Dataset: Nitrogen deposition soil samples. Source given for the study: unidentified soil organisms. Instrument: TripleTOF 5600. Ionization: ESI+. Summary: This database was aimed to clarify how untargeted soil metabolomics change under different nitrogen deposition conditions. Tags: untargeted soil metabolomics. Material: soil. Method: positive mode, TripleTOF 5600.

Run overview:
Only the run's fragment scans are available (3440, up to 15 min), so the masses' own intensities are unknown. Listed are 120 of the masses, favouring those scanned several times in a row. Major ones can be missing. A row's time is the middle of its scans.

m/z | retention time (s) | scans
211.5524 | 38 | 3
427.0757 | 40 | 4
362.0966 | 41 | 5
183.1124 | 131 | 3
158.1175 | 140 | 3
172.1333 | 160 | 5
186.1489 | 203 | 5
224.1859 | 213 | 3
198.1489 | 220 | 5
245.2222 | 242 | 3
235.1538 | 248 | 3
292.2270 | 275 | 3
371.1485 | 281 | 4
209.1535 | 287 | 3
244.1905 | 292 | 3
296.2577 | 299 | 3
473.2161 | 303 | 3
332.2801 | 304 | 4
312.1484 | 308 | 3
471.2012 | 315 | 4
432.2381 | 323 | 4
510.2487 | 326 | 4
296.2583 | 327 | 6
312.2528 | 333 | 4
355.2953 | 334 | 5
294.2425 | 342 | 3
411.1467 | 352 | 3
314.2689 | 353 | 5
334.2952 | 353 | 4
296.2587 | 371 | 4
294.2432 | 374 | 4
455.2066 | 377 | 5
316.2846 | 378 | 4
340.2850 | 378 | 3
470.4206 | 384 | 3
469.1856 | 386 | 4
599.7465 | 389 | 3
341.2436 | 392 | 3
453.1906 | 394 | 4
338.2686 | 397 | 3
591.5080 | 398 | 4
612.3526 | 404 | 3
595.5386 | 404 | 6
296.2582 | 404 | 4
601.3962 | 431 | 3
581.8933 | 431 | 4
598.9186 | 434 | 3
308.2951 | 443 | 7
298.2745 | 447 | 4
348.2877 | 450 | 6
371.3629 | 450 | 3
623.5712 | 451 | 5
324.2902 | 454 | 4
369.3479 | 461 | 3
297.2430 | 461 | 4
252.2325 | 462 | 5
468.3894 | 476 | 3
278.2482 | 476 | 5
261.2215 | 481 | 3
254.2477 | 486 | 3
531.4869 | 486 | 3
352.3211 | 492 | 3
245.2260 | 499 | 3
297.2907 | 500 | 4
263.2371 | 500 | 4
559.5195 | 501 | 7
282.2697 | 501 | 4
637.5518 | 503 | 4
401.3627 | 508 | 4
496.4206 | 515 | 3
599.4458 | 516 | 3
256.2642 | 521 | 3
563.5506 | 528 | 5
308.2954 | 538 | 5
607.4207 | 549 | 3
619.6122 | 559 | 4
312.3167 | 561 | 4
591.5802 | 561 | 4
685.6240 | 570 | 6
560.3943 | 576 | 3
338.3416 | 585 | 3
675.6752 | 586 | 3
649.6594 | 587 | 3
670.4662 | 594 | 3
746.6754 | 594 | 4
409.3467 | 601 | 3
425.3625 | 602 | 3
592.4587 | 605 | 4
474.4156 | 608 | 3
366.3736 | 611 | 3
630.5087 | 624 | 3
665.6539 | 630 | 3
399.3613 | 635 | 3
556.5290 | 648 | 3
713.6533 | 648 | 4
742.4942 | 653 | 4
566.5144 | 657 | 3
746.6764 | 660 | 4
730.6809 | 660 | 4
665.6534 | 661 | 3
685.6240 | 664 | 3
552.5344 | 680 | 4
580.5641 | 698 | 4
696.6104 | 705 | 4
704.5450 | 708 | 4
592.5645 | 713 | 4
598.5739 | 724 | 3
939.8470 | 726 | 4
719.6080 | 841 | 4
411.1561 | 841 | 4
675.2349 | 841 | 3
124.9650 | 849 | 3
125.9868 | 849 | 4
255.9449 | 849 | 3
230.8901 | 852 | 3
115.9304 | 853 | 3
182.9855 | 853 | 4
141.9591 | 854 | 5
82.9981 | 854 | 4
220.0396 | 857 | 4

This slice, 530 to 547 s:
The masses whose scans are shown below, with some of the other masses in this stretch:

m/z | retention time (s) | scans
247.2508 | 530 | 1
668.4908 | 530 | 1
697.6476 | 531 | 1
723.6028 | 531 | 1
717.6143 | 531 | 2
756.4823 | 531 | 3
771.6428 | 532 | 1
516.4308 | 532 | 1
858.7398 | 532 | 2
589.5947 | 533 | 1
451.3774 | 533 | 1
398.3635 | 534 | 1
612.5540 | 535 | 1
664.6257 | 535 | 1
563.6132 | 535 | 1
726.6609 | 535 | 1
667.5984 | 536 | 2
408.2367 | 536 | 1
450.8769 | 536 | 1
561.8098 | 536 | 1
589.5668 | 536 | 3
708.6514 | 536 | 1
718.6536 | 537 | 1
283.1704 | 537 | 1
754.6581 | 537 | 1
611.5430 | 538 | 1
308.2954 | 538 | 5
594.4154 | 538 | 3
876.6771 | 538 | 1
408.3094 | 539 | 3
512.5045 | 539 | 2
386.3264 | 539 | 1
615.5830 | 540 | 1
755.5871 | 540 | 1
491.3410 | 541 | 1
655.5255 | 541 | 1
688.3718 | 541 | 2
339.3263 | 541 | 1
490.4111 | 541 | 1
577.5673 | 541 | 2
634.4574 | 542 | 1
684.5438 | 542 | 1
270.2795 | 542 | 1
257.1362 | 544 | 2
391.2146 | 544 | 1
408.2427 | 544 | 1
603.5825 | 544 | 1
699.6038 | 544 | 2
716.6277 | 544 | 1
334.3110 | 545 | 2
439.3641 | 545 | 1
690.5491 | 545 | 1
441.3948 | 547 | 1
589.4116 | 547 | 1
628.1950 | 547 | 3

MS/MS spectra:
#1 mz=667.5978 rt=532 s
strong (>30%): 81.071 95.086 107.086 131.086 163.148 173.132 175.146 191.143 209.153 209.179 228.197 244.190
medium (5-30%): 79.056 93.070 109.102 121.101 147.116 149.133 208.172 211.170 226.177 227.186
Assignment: Small ions: 149.133 C11H17+, 131.086 C10H11+, 121.101 C9H13+, 109.102 C8H13+, 107.086 C8H11+, 95.086 C7H11+, 93.070 C7H9+, 81.071 C6H9+. Candidate ion formulas, none certain: C40H79N2O5+, score 0.43.

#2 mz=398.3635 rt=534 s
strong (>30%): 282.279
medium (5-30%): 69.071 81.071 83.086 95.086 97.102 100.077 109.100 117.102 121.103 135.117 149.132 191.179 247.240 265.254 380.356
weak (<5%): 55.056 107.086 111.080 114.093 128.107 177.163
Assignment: Ion C24H48NO3+; neutral C24H47NO3, RDBE 2; structure open.
Peaks: 81.071 = C6H9+ | 83.086 = C6H11+ | 95.086 = C7H11+ | 97.102 = C7H13+ | 100.077 = C5H10NO+ | 107.086 = C8H11+ | 109.100 = C8H13+ | 114.093 = C6H12NO+ | 128.107 = C7H14NO+ | 135.117 = C10H15+ | 149.132 = C11H17+ | 177.163 = C13H21+ | 191.179 = C14H23+ | 265.254 = C18H33O+ (C6H15NO2 lost) | 282.279 = C18H36NO+ (C6H12O2 lost) | 380.356 = C24H46NO2+ (H2O lost)

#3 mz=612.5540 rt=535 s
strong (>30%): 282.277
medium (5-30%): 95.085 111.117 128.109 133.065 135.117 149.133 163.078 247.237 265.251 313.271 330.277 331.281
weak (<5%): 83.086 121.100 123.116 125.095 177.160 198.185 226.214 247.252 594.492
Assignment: Small ions: 149.133 C11H17+, 135.117 C10H15+, 111.117 C8H15+.

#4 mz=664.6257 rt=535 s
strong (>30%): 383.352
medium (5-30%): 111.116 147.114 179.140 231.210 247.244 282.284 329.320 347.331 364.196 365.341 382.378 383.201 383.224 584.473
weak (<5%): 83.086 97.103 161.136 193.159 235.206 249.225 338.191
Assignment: Candidate ion formulas, none certain: C42H82NO4+, score 0.59. Assuming C42H82NO4+: peaks explained: 383.352 C24H47O3+, 365.341 C24H45O2+, 347.331 C24H43O+, 329.320 C24H41+, 247.244 C18H31+, 235.206 C16H27O+, 231.210 C17H27+, 193.159 C13H21O+, 111.116 C8H15+, 83.086 C6H11+.

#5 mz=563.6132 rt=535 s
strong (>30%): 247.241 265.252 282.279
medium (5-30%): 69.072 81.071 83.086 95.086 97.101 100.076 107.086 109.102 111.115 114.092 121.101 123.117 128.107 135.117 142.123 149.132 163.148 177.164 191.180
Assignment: Small ions: 163.148 C12H19+, 123.117 C9H15+, 121.101 C9H13+, 109.102 C8H13+, 107.086 C8H11+, 97.101 C7H13+, 95.086 C7H11+, 83.086 C6H11+, 81.071 C6H9+.

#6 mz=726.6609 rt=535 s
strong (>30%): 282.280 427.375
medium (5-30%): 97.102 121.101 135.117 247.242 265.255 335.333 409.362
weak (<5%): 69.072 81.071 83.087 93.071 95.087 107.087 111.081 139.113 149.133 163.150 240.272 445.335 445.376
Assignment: Candidate ion formulas, none certain: C44H88NO6+, score 0.81. Top candidate: [M+NH4]+ of C44H84O6. Assuming C44H88NO6+: fragments: 427.375 C26H51O4+, 335.333 C23H43O+, 282.280 C18H36NO+, 265.255 C18H33O+, 247.242 C18H31+, 149.133 C11H17+, 135.117 C10H15+, 121.101 C9H13+, 107.087 C8H11+, 97.102 C7H13+, 95.087 C7H11+, 83.087 C6H11+. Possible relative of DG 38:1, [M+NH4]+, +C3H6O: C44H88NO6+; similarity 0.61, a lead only.

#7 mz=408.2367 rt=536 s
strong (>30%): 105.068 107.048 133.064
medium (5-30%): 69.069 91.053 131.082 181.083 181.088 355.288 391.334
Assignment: C22H34NO6+; most likely C22H30O6 as [M+NH4]+. No structure assigned. Confidence 0.87.
Peaks: 69.069 = C5H9+ | 91.053 = C7H7+ | 107.048 = C7H7O+ | 133.064 = C9H9O+

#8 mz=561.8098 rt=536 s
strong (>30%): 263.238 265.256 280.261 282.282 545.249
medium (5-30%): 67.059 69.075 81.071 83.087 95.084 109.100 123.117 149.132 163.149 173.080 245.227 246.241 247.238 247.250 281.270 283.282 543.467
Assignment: Small ions: 163.149 C12H19+, 123.117 C9H15+, 83.087 C6H11+, 81.071 C6H9+.

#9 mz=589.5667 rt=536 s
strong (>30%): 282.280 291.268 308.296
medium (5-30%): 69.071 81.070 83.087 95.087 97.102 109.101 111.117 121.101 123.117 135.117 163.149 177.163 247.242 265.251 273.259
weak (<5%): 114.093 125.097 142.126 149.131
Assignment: Ion formula probably C38H73N2O2+. Confidence 0.71.
Peaks: 69.071 = C5H9+ | 81.070 = C6H9+ | 95.087 = C7H11+ | 97.102 = C7H13+ | 109.101 = C8H13+ | 111.117 = C8H15+ | 114.093 = C6H12NO+ | 121.101 = C9H13+ | 123.117 = C9H15+ | 125.097 = C8H13O+ | 135.117 = C10H15+ | 149.131 = C11H17+ | 163.149 = C12H19+ | 177.163 = C13H21+ | 247.242 = C18H31+ | 265.251 = C18H33O+ | 273.259 = C20H33+ | 282.280 = C18H36NO+ | 291.268 = C20H35O+ | 308.296 = C20H38NO+

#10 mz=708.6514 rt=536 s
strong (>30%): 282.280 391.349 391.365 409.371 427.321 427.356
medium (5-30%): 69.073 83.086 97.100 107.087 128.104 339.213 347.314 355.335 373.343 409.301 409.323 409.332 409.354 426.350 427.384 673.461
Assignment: Ion formula probably C44H86NO5+.

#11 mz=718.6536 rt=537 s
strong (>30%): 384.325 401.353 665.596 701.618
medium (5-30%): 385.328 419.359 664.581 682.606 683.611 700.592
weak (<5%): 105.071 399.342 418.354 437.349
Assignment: Ion formula probably C44H84N3O4+. Confidence 0.83.
Peaks: 401.353 = C26H45N2O+ | 665.596 = C44H77N2O2+ (2 H2O + NH3 lost) | 683.611 = C44H79N2O3+ (H2O + NH3 lost) | 701.618 = C44H81N2O4+ (NH3 lost)

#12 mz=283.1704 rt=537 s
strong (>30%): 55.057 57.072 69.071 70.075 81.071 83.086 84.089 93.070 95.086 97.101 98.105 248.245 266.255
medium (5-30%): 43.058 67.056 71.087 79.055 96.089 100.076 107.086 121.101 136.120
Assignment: Ion formula probably C19H23O2+. Some main peaks are unassigned, so the spectrum may be mixed.

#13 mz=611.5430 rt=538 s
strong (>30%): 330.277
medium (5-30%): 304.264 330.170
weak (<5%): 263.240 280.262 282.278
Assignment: Ion formula probably C38H72N2NaO2+. Another ion of the same compound would help confirm this. Confidence 0.59.
Peaks: 282.278 = C18H36NO+

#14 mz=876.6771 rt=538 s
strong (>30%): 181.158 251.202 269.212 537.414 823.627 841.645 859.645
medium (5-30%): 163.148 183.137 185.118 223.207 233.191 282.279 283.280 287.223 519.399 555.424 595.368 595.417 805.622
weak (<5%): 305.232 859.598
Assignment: Ion formula probably C48H94NO12+. Confidence 0.69.
Peaks: 163.148 = C12H19+ | 181.158 = C12H21O+ | 183.137 = C11H19O2+ | 185.118 = C10H17O3+ | 223.207 = C15H27O+ | 233.191 = C16H25O+ | 251.202 = C16H27O2+ | 269.212 = C16H29O3+ | 282.279 = C18H36NO+ | 287.223 = C16H31O4+ | 305.232 = C16H33O5+ | 555.424 = C32H59O7+ | 595.368 = C29H55O12+ | 805.622 = C48H85O9+ | 823.627 = C48H87O10+ (2 H2O + NH3 lost) | 841.645 = C48H89O11+ (H2O + NH3 lost) | 859.645 = C48H91O12+ (NH3 lost)

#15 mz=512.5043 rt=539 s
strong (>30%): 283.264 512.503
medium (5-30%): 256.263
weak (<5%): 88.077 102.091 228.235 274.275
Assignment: Ion formula C32H66NO3+; adduct and structure open. Confidence 0.99.
Peaks: 88.077 = C4H10NO+ | 256.263 = C16H34NO+ | 274.275 = C16H36NO2+ | 283.264 = C18H35O2+ | 512.503 = C32H66NO3+ (precursor)

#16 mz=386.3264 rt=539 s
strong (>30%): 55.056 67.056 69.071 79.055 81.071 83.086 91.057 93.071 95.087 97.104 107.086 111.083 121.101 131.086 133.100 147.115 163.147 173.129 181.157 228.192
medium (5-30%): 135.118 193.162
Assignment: Ion formula probably C22H44NO4+. This scan alone may not settle the call.

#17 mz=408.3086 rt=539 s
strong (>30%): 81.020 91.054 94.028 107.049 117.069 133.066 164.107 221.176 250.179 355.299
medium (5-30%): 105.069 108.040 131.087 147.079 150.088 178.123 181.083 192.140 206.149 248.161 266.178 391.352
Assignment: Ion formula probably C24H42NO4+. This scan alone may not settle the call. Confidence 0.77.
Peaks: 91.054 = C7H7+ | 94.028 = C5H4NO+ | 105.069 = C8H9+ | 107.049 = C7H7O+ | 117.069 = C9H9+ | 131.087 = C10H11+ | 133.066 = C9H9O+ | 164.107 = C10H14NO+ | 178.123 = C11H16NO+ | 192.140 = C12H18NO+ | 221.176 = C11H25O4+ (C13H17N lost) | 250.179 = C15H24NO2+ (C9H18O2 lost)

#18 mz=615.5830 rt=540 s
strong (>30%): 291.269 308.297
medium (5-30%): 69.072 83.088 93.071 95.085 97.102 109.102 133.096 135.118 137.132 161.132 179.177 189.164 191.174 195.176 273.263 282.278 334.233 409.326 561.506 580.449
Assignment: A weak lead: FA 20:2 amide, C20H37NO, [2M+H]+. Another ion of the same compound would help confirm this. Confidence 0.72.
Peaks: 93.071 = C7H9+ | 95.085 = C7H11+ | 97.102 = C7H13+ | 109.102 = C8H13+ | 133.096 = C5H13N2O2+ | 135.118 = C10H15+ | 137.132 = C10H17+ | 161.132 = C12H17+ | 189.164 = C14H21+ | 191.174 = C9H23N2O2+ | 195.176 = C13H23O+ | 282.278 = C18H36NO+ | 291.269 = C20H35O+ | 308.297 = C20H38NO+

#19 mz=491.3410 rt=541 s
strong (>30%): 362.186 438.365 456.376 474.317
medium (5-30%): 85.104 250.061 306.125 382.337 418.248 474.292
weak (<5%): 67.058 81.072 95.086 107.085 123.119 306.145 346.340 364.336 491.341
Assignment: Ion formula probably C28H48N2O3P+. Another ion of the same compound would help confirm this. Confidence 0.58.
Peaks: 250.061 = C12H13NO3P+ | 306.125 = C16H21NO3P+ (C12H27N lost) | 362.186 = C20H29NO3P+ (C8H19N lost) | 418.248 = C24H37NO3P+ (C4H11N lost) | 474.317 = C28H45NO3P+ (NH3 lost) | 491.341 = C28H48N2O3P+ (precursor)

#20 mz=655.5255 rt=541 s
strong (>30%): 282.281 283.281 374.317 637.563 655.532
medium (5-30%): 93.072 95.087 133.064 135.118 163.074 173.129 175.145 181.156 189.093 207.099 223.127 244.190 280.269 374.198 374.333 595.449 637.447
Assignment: Small ions: 135.118 C10H15+.

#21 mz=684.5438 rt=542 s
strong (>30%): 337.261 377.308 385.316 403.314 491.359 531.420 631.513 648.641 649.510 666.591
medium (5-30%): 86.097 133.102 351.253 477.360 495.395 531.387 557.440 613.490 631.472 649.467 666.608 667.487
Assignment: Neutral losses: H2O + NH3 to 649.510. Small ions: 86.097 C5H12N+.

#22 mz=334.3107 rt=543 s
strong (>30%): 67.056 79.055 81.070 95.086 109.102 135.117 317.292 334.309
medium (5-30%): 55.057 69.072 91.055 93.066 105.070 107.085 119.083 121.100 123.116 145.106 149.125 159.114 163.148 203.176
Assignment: Ion formula C22H40NO+; adduct and structure open. Confidence 1.00.
Peaks: 79.055 = C6H7+ | 81.070 = C6H9+ | 91.055 = C7H7+ | 95.086 = C7H11+ | 105.070 = C8H9+ | 107.085 = C8H11+ | 109.102 = C8H13+ | 121.100 = C9H13+ | 123.116 = C9H15+ | 135.117 = C10H15+ (C12H25NO lost) | 163.148 = C12H19+ (C10H21NO lost) | 334.309 = C22H40NO+ (precursor)

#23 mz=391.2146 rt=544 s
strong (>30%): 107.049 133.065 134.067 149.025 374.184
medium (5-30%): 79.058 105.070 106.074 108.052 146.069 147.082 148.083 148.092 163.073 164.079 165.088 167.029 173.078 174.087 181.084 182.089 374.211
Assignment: Small ions: 105.070 C8H9+.

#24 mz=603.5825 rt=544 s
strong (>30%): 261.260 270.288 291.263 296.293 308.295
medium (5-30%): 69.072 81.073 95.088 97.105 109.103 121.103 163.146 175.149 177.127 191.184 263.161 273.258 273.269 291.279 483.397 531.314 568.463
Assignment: Small ions: 109.103 C8H13+.

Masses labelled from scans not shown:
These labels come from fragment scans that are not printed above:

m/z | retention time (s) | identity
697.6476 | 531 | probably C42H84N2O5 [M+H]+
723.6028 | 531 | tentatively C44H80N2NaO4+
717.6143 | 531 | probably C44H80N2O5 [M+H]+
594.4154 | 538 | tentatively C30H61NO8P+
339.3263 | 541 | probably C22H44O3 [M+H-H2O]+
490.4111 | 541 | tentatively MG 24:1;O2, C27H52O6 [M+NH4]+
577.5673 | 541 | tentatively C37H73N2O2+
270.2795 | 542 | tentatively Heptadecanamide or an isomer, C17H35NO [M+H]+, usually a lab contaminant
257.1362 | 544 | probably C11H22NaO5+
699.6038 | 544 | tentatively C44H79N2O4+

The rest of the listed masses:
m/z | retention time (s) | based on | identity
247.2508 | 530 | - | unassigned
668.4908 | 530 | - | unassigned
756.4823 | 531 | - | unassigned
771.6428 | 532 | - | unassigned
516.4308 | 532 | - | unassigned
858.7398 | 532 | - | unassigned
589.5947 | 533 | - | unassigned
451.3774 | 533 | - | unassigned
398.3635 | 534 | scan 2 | C24H48NO3+
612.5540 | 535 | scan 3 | unassigned
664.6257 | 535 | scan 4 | unassigned
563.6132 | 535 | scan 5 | unassigned
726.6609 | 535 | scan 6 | unassigned
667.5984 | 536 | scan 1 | unassigned
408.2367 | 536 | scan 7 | probably C22H30O6 [M+NH4]+
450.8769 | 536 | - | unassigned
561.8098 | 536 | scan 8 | unassigned
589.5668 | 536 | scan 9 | tentatively C38H73N2O2+
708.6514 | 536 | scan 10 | tentatively C44H86NO5+
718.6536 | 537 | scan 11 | tentatively C44H84N3O4+
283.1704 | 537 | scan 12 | tentatively C19H23O2+ (the spectrum may be mixed)
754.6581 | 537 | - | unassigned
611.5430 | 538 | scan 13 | tentatively C38H72N2NaO2+
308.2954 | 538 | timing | probably [M+H]+ of the molecule that gives 615.5830 (tentatively FA 20:2 amide), usually a lab contaminant
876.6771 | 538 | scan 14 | tentatively C48H94NO12+
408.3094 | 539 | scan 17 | tentatively C24H42NO4+
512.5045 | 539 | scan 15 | C32H66NO3+
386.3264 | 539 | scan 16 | tentatively C22H44NO4+
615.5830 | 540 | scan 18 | tentatively FA 20:2 amide, C20H37NO [2M+H]+, usually a lab contaminant
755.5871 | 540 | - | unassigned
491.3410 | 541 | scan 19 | tentatively C28H48N2O3P+
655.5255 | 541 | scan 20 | unassigned
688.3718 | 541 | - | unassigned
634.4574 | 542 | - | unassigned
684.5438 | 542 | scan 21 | unassigned
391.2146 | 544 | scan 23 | unassigned
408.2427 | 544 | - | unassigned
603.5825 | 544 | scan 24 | unassigned
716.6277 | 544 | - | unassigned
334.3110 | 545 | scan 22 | C22H40NO+
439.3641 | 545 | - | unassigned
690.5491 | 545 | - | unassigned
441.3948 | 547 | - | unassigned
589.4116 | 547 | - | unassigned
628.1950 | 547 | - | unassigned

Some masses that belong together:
- At 540 s, 2 masses probably come from one molecule, tentatively FA 20:2 amide (C20H37NO), usually a lab contaminant: 615.5830 [2M+H]+ and 308.2954 [M+H]+.